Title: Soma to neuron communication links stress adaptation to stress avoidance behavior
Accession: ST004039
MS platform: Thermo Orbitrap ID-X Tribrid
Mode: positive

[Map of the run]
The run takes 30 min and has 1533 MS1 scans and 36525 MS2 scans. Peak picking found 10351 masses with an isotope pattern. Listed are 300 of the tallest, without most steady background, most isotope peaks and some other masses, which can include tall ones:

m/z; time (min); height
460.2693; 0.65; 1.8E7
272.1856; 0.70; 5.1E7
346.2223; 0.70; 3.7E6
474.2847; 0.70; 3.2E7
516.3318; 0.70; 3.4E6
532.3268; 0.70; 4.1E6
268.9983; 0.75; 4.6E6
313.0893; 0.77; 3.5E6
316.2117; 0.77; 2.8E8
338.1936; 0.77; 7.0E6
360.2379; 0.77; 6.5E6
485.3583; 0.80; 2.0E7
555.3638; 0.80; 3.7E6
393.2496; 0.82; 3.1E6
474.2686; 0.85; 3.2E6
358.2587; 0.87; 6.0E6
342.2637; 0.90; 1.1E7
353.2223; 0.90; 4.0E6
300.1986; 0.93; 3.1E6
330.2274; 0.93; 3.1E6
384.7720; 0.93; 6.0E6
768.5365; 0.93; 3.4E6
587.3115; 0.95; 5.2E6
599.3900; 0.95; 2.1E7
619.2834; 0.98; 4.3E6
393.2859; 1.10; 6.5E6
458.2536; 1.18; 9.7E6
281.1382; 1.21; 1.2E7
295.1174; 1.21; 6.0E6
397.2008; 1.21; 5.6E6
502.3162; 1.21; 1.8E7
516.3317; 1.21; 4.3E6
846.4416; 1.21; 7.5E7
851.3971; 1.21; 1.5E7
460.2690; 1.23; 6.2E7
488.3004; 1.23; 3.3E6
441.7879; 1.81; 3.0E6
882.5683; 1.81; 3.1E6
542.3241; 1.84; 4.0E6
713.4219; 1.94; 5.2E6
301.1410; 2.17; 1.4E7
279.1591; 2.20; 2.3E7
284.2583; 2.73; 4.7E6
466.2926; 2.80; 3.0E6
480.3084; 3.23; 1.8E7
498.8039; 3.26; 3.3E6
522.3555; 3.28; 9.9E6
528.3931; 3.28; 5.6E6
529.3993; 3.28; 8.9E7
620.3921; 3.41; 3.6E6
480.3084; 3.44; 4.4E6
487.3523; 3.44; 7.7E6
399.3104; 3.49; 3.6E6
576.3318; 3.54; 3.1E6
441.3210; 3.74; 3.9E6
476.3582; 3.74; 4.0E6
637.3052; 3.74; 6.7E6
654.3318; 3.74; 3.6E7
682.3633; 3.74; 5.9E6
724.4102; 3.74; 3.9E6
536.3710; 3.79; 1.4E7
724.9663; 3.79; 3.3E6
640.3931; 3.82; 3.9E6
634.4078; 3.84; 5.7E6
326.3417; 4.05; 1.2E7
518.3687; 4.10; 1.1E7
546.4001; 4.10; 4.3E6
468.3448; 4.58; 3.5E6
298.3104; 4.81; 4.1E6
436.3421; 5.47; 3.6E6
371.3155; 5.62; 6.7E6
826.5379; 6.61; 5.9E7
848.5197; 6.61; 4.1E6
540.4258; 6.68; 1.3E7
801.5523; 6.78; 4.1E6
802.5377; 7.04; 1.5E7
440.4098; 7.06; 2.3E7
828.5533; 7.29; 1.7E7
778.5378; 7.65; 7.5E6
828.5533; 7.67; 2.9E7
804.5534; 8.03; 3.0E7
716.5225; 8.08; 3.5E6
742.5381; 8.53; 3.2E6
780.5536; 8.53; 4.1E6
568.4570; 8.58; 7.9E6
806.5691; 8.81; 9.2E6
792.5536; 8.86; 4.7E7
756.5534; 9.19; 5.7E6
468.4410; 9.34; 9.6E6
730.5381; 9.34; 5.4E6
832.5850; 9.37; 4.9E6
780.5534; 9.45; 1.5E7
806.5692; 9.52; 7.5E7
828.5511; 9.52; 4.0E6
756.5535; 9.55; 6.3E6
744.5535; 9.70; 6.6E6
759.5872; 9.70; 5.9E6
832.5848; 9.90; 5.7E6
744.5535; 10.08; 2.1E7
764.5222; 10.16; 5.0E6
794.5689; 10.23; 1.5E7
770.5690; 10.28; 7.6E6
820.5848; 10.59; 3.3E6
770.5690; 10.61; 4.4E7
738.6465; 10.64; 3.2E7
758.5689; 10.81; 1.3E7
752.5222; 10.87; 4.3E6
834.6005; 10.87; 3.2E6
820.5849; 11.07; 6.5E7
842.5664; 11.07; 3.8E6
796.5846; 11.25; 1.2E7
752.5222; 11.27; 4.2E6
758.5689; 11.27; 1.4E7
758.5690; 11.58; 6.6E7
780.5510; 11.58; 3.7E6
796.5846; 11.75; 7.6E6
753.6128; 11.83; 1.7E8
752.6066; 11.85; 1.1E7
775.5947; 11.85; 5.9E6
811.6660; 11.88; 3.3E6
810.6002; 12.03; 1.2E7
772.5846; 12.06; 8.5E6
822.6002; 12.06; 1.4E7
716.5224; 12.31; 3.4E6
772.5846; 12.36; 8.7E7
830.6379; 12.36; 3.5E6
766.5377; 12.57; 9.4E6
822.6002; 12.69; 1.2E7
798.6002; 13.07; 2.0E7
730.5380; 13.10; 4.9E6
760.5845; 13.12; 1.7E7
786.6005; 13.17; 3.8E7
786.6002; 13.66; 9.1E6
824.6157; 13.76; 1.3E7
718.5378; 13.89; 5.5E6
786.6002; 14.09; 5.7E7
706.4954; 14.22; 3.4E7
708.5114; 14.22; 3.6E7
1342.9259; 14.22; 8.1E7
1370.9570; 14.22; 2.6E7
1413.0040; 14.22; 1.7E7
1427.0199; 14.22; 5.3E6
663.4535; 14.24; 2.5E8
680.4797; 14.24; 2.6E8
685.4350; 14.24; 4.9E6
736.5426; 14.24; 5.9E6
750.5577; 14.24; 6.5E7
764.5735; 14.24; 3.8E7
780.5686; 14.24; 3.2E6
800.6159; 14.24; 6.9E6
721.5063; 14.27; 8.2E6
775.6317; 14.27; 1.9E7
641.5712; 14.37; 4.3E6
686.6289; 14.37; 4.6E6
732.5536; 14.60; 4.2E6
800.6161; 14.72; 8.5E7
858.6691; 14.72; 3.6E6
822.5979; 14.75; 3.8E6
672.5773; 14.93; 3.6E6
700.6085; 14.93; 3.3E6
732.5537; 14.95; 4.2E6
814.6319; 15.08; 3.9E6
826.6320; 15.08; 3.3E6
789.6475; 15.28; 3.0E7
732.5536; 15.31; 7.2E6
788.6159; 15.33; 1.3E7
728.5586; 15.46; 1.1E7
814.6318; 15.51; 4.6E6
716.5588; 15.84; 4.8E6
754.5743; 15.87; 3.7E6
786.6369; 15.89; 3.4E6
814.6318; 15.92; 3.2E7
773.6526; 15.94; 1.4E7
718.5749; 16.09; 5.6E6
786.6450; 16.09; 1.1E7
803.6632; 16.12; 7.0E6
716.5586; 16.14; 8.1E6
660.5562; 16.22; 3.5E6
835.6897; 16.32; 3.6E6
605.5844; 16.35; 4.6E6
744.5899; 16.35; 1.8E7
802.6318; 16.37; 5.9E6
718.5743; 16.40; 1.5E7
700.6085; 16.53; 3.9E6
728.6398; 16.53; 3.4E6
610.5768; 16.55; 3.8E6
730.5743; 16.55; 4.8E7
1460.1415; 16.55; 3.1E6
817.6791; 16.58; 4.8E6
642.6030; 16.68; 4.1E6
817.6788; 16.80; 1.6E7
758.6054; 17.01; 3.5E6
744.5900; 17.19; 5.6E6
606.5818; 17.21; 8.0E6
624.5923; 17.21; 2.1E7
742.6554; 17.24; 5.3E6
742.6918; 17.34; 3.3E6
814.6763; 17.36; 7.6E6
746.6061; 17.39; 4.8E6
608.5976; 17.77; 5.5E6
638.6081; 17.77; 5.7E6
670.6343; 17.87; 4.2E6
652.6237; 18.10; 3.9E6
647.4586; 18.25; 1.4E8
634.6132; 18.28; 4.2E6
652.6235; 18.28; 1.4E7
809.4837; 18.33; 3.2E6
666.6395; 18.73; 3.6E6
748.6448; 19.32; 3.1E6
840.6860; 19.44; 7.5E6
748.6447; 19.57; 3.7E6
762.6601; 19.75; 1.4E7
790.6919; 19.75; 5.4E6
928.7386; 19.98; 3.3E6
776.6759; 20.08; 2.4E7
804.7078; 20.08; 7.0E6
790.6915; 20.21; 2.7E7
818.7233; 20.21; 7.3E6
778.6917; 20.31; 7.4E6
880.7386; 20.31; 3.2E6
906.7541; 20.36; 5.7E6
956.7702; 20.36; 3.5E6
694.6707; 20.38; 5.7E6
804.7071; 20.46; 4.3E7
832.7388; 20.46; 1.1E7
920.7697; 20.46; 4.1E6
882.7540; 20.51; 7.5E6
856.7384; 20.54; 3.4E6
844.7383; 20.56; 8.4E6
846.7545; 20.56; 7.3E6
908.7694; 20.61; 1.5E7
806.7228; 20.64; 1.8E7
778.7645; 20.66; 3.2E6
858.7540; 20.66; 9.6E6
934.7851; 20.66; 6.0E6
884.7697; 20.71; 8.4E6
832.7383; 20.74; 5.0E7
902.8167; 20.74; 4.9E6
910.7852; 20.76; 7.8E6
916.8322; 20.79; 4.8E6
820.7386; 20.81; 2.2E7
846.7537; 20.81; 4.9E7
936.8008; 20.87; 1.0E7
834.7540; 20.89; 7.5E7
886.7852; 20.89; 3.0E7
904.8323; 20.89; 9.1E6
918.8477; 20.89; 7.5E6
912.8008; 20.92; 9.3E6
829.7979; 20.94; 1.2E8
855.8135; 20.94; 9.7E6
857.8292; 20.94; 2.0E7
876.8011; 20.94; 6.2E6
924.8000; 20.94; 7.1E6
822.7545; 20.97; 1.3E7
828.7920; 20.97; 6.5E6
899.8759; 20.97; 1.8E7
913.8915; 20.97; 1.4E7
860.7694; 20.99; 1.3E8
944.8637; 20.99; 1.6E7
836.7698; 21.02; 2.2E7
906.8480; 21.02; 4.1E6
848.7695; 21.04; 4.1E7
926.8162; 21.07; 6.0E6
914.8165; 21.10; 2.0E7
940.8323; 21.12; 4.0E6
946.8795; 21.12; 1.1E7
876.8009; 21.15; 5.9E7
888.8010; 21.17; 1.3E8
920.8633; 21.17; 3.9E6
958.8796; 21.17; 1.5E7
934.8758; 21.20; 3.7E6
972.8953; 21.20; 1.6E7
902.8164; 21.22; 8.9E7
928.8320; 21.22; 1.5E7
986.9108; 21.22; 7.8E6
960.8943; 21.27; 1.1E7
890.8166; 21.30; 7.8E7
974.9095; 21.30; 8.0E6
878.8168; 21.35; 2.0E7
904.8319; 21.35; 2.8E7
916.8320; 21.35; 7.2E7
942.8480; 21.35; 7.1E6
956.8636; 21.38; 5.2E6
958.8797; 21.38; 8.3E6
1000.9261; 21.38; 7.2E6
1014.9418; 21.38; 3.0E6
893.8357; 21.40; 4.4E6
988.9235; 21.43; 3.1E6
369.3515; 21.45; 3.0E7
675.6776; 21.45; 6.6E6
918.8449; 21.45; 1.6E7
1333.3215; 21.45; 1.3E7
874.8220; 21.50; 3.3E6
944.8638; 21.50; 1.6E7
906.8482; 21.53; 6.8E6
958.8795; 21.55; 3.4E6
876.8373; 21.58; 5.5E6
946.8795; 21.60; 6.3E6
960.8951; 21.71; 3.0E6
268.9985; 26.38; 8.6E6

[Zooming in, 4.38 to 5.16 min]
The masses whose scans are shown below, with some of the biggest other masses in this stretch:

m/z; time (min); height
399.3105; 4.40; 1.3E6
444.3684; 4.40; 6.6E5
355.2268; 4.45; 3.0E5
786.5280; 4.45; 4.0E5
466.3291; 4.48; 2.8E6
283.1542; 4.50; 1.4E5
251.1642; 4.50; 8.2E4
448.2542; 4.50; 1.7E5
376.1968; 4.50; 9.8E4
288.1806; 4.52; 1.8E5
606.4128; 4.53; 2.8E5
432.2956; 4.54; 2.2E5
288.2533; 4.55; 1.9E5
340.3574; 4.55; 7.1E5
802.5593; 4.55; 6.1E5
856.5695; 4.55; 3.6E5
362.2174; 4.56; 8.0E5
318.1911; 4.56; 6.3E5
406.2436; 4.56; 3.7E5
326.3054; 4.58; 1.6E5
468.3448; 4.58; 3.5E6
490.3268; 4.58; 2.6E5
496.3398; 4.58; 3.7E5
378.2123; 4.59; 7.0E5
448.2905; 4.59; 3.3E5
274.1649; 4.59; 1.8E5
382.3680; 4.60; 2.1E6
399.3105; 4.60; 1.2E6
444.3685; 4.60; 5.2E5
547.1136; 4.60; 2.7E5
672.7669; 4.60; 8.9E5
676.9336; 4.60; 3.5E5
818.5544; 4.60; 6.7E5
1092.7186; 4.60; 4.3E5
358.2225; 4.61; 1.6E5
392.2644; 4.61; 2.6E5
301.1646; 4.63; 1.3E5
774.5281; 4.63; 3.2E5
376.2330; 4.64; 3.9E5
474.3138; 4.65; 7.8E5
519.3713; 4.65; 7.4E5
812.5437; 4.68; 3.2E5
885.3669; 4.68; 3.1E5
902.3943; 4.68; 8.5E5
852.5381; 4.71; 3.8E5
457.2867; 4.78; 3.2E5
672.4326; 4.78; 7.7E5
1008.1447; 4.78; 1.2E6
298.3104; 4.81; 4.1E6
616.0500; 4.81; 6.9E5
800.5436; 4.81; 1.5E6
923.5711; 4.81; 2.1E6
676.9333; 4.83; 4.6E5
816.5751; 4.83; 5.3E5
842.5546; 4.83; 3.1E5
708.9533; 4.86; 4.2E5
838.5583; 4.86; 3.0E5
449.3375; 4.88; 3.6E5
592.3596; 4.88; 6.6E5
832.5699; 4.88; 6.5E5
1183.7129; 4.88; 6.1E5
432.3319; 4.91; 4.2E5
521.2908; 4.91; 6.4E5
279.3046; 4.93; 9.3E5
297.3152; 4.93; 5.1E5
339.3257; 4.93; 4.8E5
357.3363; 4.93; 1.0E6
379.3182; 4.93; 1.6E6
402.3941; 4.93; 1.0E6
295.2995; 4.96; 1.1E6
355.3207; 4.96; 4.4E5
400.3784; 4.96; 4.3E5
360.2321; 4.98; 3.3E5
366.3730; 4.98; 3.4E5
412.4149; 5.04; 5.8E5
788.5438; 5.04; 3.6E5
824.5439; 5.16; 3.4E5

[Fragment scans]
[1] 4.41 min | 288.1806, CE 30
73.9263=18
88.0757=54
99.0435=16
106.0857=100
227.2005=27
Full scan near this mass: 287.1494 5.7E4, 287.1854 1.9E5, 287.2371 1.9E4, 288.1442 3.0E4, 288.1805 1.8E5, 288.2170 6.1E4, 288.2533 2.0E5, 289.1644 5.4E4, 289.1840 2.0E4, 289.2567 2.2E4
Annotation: The ion is C14H26NO5+. A better scan would help confirm this. The spectrum may be mixed.
Structure candidates for C14H25NO5 [M+H]+, most likely first: O=C(O)CC1(CC(=O)N(CCO)CCO)CCCCC1, p=0.28; something else, p=0.72
Fragment ions: 88.0757 = C4H10NO+; 99.0435 = C5H7O2+ loss of C9H19NO3; 106.0857 = C4H12NO2+ loss of C10H14O3

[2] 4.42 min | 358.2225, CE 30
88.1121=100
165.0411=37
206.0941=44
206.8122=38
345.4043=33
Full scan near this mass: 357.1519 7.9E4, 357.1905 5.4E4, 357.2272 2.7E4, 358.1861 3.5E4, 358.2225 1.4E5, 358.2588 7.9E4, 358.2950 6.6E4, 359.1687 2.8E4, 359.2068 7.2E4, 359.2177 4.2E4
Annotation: Tentative composition C18H32NO6+. Another ion of the same compound would help confirm this. The spectrum may be mixed.
Fragment ions: 88.1121 = C5H14N+; 165.0411 = C8H7NO3+•

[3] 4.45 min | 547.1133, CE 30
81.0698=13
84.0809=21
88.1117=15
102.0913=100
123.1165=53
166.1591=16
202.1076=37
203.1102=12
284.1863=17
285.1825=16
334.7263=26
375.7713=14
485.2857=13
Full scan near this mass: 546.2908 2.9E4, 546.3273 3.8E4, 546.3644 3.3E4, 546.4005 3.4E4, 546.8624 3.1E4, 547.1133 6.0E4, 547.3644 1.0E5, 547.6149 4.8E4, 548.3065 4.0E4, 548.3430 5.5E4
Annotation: By mass alone: 166.1591 C11H20N+, 123.1165 C9H15+, 102.0913 C5H12NO+, 88.1117 C5H14N+, 84.0809 C5H10N+, 81.0698 C6H9+. Formula: undetermined. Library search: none. The spectrum may be mixed.

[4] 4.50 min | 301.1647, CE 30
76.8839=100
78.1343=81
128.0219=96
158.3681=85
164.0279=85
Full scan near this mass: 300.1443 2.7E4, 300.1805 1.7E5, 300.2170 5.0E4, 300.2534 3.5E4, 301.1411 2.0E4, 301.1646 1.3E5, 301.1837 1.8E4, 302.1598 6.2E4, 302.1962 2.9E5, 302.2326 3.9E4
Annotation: Tentative composition C15H25O6+. Another ion of the same compound would help confirm this. Some main peaks are unassigned, so the spectrum may be mixed.

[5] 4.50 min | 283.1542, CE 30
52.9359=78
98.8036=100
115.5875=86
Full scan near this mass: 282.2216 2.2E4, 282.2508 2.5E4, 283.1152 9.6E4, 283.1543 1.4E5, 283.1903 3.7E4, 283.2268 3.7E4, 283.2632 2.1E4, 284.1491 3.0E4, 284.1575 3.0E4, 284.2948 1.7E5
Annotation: Tentative composition C15H23O5+. Another ion of the same compound would help confirm this. Some main peaks are unassigned, so the spectrum may be mixed. The spectrum may be mixed.

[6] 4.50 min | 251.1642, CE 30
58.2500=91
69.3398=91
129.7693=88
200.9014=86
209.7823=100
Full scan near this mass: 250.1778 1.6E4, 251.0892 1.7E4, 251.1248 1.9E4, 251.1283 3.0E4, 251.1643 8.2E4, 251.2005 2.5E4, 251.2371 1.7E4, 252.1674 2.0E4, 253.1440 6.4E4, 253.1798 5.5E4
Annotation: Tentative composition C15H23O3+. Another ion of the same compound would help confirm this. Some main peaks are unassigned, so the spectrum may be mixed. The spectrum may be mixed.

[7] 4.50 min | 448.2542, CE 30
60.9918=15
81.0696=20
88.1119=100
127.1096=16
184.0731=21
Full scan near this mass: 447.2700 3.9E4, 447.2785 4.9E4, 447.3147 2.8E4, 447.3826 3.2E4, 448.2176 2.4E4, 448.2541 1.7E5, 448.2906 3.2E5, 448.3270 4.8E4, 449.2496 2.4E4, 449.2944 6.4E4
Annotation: By mass alone: 88.1119 C5H14N+, 81.0696 C6H9+. Formula: undetermined. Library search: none. The spectrum may be mixed.

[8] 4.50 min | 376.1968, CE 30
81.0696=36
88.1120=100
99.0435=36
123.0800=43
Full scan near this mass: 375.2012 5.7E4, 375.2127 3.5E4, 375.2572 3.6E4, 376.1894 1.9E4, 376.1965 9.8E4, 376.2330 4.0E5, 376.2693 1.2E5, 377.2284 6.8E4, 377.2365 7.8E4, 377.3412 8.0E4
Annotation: Tentative composition C17H30NO8+. The spectrum may be mixed.
Fragment ions: 81.0696 = C6H9+; 88.1120 = C5H14N+; 99.0435 = C5H7O2+; 123.0800 = C8H11O+

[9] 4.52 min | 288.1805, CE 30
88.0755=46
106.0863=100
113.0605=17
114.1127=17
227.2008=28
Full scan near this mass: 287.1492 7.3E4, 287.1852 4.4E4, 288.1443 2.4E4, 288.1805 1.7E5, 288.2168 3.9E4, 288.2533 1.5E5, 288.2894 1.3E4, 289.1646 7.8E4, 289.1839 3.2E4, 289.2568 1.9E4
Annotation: The ion is C14H26NO5+. A better scan would help confirm this. The spectrum may be mixed.
Structure candidates for C14H25NO5 [M+H]+, most likely first: O=C(O)CC1(CC(=O)N(CCO)CCO)CCCCC1, p=0.28; something else, p=0.72
Fragment ions: 88.0755 = C4H10NO+; 106.0863 = C4H12NO2+ loss of C10H14O3; 113.0605 = C6H9O2+ loss of C8H17NO3

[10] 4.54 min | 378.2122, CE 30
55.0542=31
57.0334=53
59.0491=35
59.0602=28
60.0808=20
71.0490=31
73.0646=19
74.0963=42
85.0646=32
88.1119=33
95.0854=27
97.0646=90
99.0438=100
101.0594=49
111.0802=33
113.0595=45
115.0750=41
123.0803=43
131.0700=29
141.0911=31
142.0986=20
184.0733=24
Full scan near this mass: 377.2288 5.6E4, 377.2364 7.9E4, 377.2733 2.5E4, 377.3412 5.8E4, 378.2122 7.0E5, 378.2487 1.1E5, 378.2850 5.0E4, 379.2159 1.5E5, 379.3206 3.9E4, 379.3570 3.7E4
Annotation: Tentative composition C17H32NO8+. A better scan would help confirm this.
Fragment ions: 55.0542 = C4H7+; 57.0334 = C3H5O+; 59.0491 = C3H7O+; 71.0490 = C4H7O+; 73.0646 = C4H9O+; 85.0646 = C5H9O+; 95.0854 = C7H11+; 97.0646 = C6H9O+; 99.0438 = C5H7O2+; 101.0594 = C5H9O2+; 111.0802 = C7H11O+; 113.0595 = C6H9O2+; 115.0750 = C6H11O2+; 123.0803 = C8H11O+; 131.0700 = C6H11O3+; 141.0911 = C8H13O2+

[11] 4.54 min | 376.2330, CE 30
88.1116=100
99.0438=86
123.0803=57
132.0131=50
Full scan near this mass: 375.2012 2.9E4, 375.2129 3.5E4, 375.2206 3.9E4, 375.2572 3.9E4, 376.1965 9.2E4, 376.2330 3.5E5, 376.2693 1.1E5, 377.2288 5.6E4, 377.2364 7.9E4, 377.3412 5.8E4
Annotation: Tentative composition C18H34NO7+. A better scan would help confirm this.
Fragment ions: 88.1116 = C5H14N+; 99.0438 = C5H7O2+; 123.0803 = C8H11O+

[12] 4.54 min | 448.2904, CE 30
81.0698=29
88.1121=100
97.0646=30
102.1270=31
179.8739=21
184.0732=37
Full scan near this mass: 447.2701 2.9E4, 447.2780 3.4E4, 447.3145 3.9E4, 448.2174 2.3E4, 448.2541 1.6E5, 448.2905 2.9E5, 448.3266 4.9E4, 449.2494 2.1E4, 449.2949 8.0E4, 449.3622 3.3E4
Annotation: By mass alone: 97.0646 C6H9O+, 88.1121 C5H14N+, 81.0698 C6H9+. Formula: undetermined. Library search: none.

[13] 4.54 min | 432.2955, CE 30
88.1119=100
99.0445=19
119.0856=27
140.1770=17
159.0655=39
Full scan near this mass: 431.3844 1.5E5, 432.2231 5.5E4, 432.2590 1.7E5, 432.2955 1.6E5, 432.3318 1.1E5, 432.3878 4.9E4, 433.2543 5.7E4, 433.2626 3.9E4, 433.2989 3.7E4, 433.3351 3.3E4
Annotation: Tentative composition C22H42NO7+. The spectrum may be mixed.
Fragment ions: 88.1119 = C5H14N+; 99.0445 = C5H7O2+; 119.0856 = C9H11+; 159.0655 = C7H11O4+

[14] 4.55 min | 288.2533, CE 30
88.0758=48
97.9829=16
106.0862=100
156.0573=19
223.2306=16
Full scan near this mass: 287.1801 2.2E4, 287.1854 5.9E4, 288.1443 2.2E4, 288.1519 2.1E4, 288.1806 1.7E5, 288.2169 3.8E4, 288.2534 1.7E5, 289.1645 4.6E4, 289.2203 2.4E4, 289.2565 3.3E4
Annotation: [M+H]+ of C16H33NO3; a weak lead is Lauryl diethanolamide, CCCCCCCCCCCC(=O)N(CCO)CCO or something close to it. The spectrum may be mixed.
Structure candidates for C16H33NO3 [M+H]+, most likely first: Lauryl diethanolamide, CCCCCCCCCCCC(=O)N(CCO)CCO, p=0.32; something else, p=0.68
Fragment ions: 88.0758 = C4H10NO+; 106.0862 = C4H12NO2+ loss of C12H22O

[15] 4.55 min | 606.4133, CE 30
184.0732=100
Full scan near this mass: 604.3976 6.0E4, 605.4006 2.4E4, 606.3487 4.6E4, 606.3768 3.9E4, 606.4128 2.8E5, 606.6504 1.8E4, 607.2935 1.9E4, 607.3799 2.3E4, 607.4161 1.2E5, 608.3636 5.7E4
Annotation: The ion is C31H61NO8P+. Class: Glycerophospholipids.
Fragment ions: 184.0732 = C5H15NO4P+

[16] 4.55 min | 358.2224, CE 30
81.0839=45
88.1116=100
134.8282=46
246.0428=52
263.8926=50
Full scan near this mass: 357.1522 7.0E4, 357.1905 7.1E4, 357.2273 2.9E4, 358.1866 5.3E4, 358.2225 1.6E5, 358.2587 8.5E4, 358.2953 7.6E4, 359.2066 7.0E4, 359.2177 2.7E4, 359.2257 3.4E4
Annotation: Tentative composition C18H32NO6+. A better scan would help confirm this. Some main peaks are unassigned, so the spectrum may be mixed. The spectrum may be mixed.

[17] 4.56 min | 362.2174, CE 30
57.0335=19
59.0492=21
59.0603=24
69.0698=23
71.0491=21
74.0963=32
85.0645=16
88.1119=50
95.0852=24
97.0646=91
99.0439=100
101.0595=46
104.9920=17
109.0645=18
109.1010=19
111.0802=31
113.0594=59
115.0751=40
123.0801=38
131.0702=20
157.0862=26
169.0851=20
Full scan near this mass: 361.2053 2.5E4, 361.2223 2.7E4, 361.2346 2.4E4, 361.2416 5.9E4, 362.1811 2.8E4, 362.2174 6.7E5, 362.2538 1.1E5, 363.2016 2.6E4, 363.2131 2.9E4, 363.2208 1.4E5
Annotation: The ion is C17H32NO7+. A better scan would help confirm this.
Fragment ions: 57.0335 = C3H5O+; 59.0492 = C3H7O+; 69.0698 = C5H9+; 71.0491 = C4H7O+; 85.0645 = C5H9O+; 95.0852 = C7H11+; 97.0646 = C6H9O+; 99.0439 = C5H7O2+; 101.0595 = C5H9O2+; 109.0645 = C7H9O+; 109.1010 = C8H13+; 111.0802 = C7H11O+; 113.0594 = C6H9O2+; 115.0751 = C6H11O2+; 123.0801 = C8H11O+; 131.0702 = C6H11O3+; 157.0862 = C8H13O3+; 169.0851 = C9H13O3+ loss of C8H19NO4

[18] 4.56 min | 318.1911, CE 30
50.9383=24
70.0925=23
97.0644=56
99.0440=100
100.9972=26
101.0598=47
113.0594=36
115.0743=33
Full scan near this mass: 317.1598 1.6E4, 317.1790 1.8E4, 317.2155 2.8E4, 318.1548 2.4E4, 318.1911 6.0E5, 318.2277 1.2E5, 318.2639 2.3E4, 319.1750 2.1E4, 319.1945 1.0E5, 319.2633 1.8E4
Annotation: Tentative composition C15H28NO6+.
Fragment ions: 97.0644 = C6H9O+; 99.0440 = C5H7O2+; 101.0598 = C5H9O2+; 113.0594 = C6H9O2+; 115.0743 = C6H11O2+

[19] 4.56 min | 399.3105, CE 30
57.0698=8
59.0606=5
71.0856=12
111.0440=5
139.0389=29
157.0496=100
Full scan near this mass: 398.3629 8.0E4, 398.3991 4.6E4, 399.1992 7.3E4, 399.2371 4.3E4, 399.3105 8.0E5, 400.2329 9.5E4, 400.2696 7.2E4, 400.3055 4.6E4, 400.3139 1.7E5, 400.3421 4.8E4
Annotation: C23H43O5+; most likely C23H42O5 as [M+H]+. No structure assigned.
Fragment ions: 57.0698 = C4H9+; 71.0856 = C5H11+; 111.0440 = C6H7O2+; 139.0389 = C7H7O3+; 157.0496 = C7H9O4+

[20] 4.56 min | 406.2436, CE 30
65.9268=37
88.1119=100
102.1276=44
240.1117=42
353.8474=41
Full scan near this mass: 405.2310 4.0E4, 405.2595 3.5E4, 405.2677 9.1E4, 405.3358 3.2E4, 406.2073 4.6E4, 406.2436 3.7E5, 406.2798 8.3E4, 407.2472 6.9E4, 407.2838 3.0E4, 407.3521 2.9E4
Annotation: Tentative composition C19H36NO8+. A better scan would help confirm this.
Fragment ions: 88.1119 = C5H14N+; 102.1276 = C6H16N+

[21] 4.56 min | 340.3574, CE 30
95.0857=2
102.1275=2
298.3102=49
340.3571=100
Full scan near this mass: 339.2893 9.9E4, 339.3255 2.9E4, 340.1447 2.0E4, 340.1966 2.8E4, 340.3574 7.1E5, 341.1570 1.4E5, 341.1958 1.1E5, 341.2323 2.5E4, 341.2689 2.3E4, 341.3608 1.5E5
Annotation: The ion is C22H46NO+.
Fragment ions: 95.0857 = C7H11+; 102.1275 = C6H16N+; 298.3102 = C19H40NO+ loss of C3H6; 340.3571 = C22H46NO+ precursor

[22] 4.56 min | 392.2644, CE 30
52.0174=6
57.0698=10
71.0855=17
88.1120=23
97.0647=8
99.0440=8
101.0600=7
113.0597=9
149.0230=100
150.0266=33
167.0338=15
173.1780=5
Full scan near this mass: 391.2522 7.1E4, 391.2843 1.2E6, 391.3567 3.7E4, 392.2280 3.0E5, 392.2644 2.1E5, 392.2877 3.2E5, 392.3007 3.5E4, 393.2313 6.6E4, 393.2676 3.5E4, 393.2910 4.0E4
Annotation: Tentative composition C19H38NO7+. Another ion of the same compound would help confirm this. The spectrum may be mixed.
Fragment ions: 52.0174 = C3H2N+; 57.0698 = C4H9+; 71.0855 = C5H11+; 88.1120 = C5H14N+; 97.0647 = C6H9O+; 99.0440 = C5H7O2+; 101.0600 = C5H9O2+; 113.0597 = C6H9O2+; 149.0230 = C8H5O3+; 167.0338 = C8H7O4+

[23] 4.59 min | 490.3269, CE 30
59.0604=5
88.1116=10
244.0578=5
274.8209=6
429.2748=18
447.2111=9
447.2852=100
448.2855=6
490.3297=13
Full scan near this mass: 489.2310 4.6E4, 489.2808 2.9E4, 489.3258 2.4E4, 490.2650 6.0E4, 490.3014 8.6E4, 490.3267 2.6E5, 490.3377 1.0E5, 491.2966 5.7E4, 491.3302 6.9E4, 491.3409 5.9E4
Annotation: Probably LPE O-18:0, C23H50NO6P, as [M+Na]+.
Fragment ions: 88.1116 = C5H14N+; 447.2852 = C21H45NaO6P+ loss of C2H5N; 490.3297 = C23H50NNaO6P+ precursor

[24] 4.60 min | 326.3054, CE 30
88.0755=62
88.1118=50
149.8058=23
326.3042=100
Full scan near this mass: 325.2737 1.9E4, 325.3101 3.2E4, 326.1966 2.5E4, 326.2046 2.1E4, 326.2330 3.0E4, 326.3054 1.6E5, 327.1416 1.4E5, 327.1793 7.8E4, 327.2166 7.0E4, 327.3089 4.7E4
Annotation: The ion is C20H40NO2+.
Fragment ions: 88.0755 = C4H10NO+; 88.1118 = C5H14N+; 326.3042 = C20H40NO2+ precursor

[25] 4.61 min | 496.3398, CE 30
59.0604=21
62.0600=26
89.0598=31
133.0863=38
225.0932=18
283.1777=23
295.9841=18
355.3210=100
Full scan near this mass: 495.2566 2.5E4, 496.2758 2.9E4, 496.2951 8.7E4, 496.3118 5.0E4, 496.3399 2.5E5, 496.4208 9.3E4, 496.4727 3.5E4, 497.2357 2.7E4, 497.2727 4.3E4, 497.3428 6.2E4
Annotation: The ion is C24H51NO7P+.
Fragment ions: 62.0600 = C2H8NO+; 355.3210 = C22H43O3+ loss of C2H8NO4P

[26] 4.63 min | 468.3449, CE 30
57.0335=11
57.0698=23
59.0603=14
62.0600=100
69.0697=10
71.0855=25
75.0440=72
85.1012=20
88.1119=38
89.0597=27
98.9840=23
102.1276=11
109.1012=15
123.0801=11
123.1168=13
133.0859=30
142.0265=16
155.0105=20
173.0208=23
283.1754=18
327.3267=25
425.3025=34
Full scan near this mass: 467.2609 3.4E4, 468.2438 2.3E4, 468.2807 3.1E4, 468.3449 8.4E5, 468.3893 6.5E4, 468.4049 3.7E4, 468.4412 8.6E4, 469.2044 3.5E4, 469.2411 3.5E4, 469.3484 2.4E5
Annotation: Comes out with scan 23, and together they fit one molecule, C23H50NO6P, as [M+Na]+ there and [M+H]+ here. The ion is then C23H51NO6P+.
Fragment ions: 57.0335 = C3H5O+; 57.0698 = C4H9+; 62.0600 = C2H8NO+; 69.0697 = C5H9+; 71.0855 = C5H11+; 75.0440 = C3H7O2+; 85.1012 = C6H13+; 88.1119 = C5H14N+; 98.9840 = H4O4P+; 102.1276 = C6H16N+; 109.1012 = C8H13+; 123.0801 = C8H11O+; 123.1168 = C9H15+; 142.0265 = C2H9NO4P+; 155.0105 = C3H8O5P+; 173.0208 = C3H10O6P+; 425.3025 = C21H46O6P+ loss of C2H5N

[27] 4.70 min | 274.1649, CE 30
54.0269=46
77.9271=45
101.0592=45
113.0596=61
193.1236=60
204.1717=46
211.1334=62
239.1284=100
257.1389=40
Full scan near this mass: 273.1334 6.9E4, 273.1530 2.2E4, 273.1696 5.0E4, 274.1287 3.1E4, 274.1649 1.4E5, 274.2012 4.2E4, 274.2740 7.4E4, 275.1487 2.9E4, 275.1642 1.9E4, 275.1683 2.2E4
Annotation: C13H24NO5+; most likely C13H20O5 as [M+NH4]+. No structure assigned. The spectrum may be mixed.
Fragment ions: 101.0592 = C5H9O2+ loss of C8H15NO3; 113.0596 = C6H9O2+ loss of C7H15NO3; 211.1334 = C12H19O3+ loss of CH5NO2; 239.1284 = C13H19O4+ loss of H2O + NH3; 257.1389 = C13H21O5+ loss of NH3

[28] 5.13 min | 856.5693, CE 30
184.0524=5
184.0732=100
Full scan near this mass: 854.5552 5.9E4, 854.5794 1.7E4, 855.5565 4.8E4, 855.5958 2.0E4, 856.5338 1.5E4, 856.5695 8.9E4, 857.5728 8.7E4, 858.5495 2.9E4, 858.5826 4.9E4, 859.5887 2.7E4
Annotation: Tentative composition C46H83NO11P+.
Fragment ions: 184.0732 = C5H15NO4P+

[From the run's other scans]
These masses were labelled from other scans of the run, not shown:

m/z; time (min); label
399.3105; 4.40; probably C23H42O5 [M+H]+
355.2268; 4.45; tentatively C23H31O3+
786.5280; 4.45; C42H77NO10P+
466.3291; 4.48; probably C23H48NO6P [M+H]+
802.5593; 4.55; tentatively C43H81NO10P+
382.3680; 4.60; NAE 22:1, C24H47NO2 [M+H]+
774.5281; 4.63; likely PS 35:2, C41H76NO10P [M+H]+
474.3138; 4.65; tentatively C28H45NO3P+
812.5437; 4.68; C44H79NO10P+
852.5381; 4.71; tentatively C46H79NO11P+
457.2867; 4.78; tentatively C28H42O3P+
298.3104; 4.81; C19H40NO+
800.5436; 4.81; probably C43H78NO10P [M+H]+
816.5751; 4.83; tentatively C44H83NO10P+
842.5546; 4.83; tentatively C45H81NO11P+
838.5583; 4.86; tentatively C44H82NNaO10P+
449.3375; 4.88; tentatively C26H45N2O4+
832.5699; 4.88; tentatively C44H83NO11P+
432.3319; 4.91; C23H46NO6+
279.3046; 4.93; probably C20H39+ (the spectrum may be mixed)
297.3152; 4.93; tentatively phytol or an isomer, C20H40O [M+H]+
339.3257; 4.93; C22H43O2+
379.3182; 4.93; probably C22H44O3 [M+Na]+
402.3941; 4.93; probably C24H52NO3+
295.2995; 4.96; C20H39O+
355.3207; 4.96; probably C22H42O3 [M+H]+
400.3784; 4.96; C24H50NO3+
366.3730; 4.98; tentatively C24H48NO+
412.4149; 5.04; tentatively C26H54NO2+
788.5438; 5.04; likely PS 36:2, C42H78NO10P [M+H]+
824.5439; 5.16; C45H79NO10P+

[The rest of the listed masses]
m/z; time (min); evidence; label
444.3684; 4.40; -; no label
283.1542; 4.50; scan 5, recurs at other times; tentatively C15H23O5+ (the spectrum may be mixed) (perhaps background, or a peak's tail)
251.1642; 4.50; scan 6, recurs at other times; tentatively C15H23O3+ (the spectrum may be mixed) (perhaps background, or a peak's tail)
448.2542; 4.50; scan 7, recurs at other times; no label (perhaps background, or a peak's tail)
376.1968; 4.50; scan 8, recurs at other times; tentatively C17H30NO8+ (the spectrum may be mixed) (perhaps background, or a peak's tail)
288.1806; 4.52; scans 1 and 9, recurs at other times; probably C14H26NO5+ (the spectrum may be mixed) (perhaps background, or a peak's tail)
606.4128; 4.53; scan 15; C31H61NO8P+
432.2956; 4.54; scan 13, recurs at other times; tentatively C22H42NO7+ (the spectrum may be mixed) (perhaps background, or a peak's tail)
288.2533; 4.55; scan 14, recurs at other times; tentatively Lauryl diethanolamide or an isomer, C16H33NO3 [M+H]+ (the spectrum may be mixed), usually a lab contaminant (perhaps background, or a peak's tail)
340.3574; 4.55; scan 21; C22H46NO+
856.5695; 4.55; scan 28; tentatively C46H83NO11P+
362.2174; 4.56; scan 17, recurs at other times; probably C17H32NO7+ (perhaps background, or a peak's tail)
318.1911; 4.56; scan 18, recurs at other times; tentatively C15H28NO6+ (perhaps background, or a peak's tail)
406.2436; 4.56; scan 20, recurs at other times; tentatively C19H36NO8+ (perhaps background, or a peak's tail)
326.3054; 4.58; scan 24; C20H40NO2+
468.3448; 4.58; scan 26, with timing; probably [M+H]+ of the molecule that gives 490.3268 (likely LPE O-18:0)
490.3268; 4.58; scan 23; likely LPE O-18:0, C23H50NO6P [M+Na]+
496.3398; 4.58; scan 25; C24H51NO7P+
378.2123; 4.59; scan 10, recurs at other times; tentatively C17H32NO8+ (perhaps background, or a peak's tail)
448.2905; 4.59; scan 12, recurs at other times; no label (perhaps background, or a peak's tail)
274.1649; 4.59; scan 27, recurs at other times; probably C13H20O5 [M+NH4]+ (the spectrum may be mixed) (perhaps background, or a peak's tail)
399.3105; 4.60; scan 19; probably C23H42O5 [M+H]+
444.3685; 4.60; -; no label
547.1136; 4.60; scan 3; no label
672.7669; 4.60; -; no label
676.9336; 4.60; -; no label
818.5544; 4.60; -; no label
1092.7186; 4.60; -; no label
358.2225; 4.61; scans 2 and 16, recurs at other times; tentatively C18H32NO6+ (the spectrum may be mixed) (perhaps background, or a peak's tail)
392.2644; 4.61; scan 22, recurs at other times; tentatively C19H38NO7+ (the spectrum may be mixed) (perhaps background, or a peak's tail)
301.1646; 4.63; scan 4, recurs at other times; tentatively C15H25O6+ (the spectrum may be mixed) (perhaps background, or a peak's tail)
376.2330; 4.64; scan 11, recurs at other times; tentatively C18H34NO7+ (perhaps background, or a peak's tail)
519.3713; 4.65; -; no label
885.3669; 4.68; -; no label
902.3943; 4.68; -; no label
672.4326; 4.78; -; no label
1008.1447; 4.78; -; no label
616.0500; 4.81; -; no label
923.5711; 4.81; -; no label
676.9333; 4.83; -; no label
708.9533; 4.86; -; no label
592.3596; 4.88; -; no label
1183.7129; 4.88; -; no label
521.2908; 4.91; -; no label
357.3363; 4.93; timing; probably [M+H]+ of the molecule that gives 379.3182 (C22H44O3)
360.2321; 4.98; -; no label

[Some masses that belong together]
- At 4.58 min, 2 masses probably come from one molecule, likely LPE O-18:0 (C23H50NO6P): 490.3268 [M+Na]+ and 468.3448 [M+H]+.
- At 4.93 min, 2 masses probably come from one molecule, C22H44O3: 379.3182 [M+Na]+ and 357.3363 [M+H]+.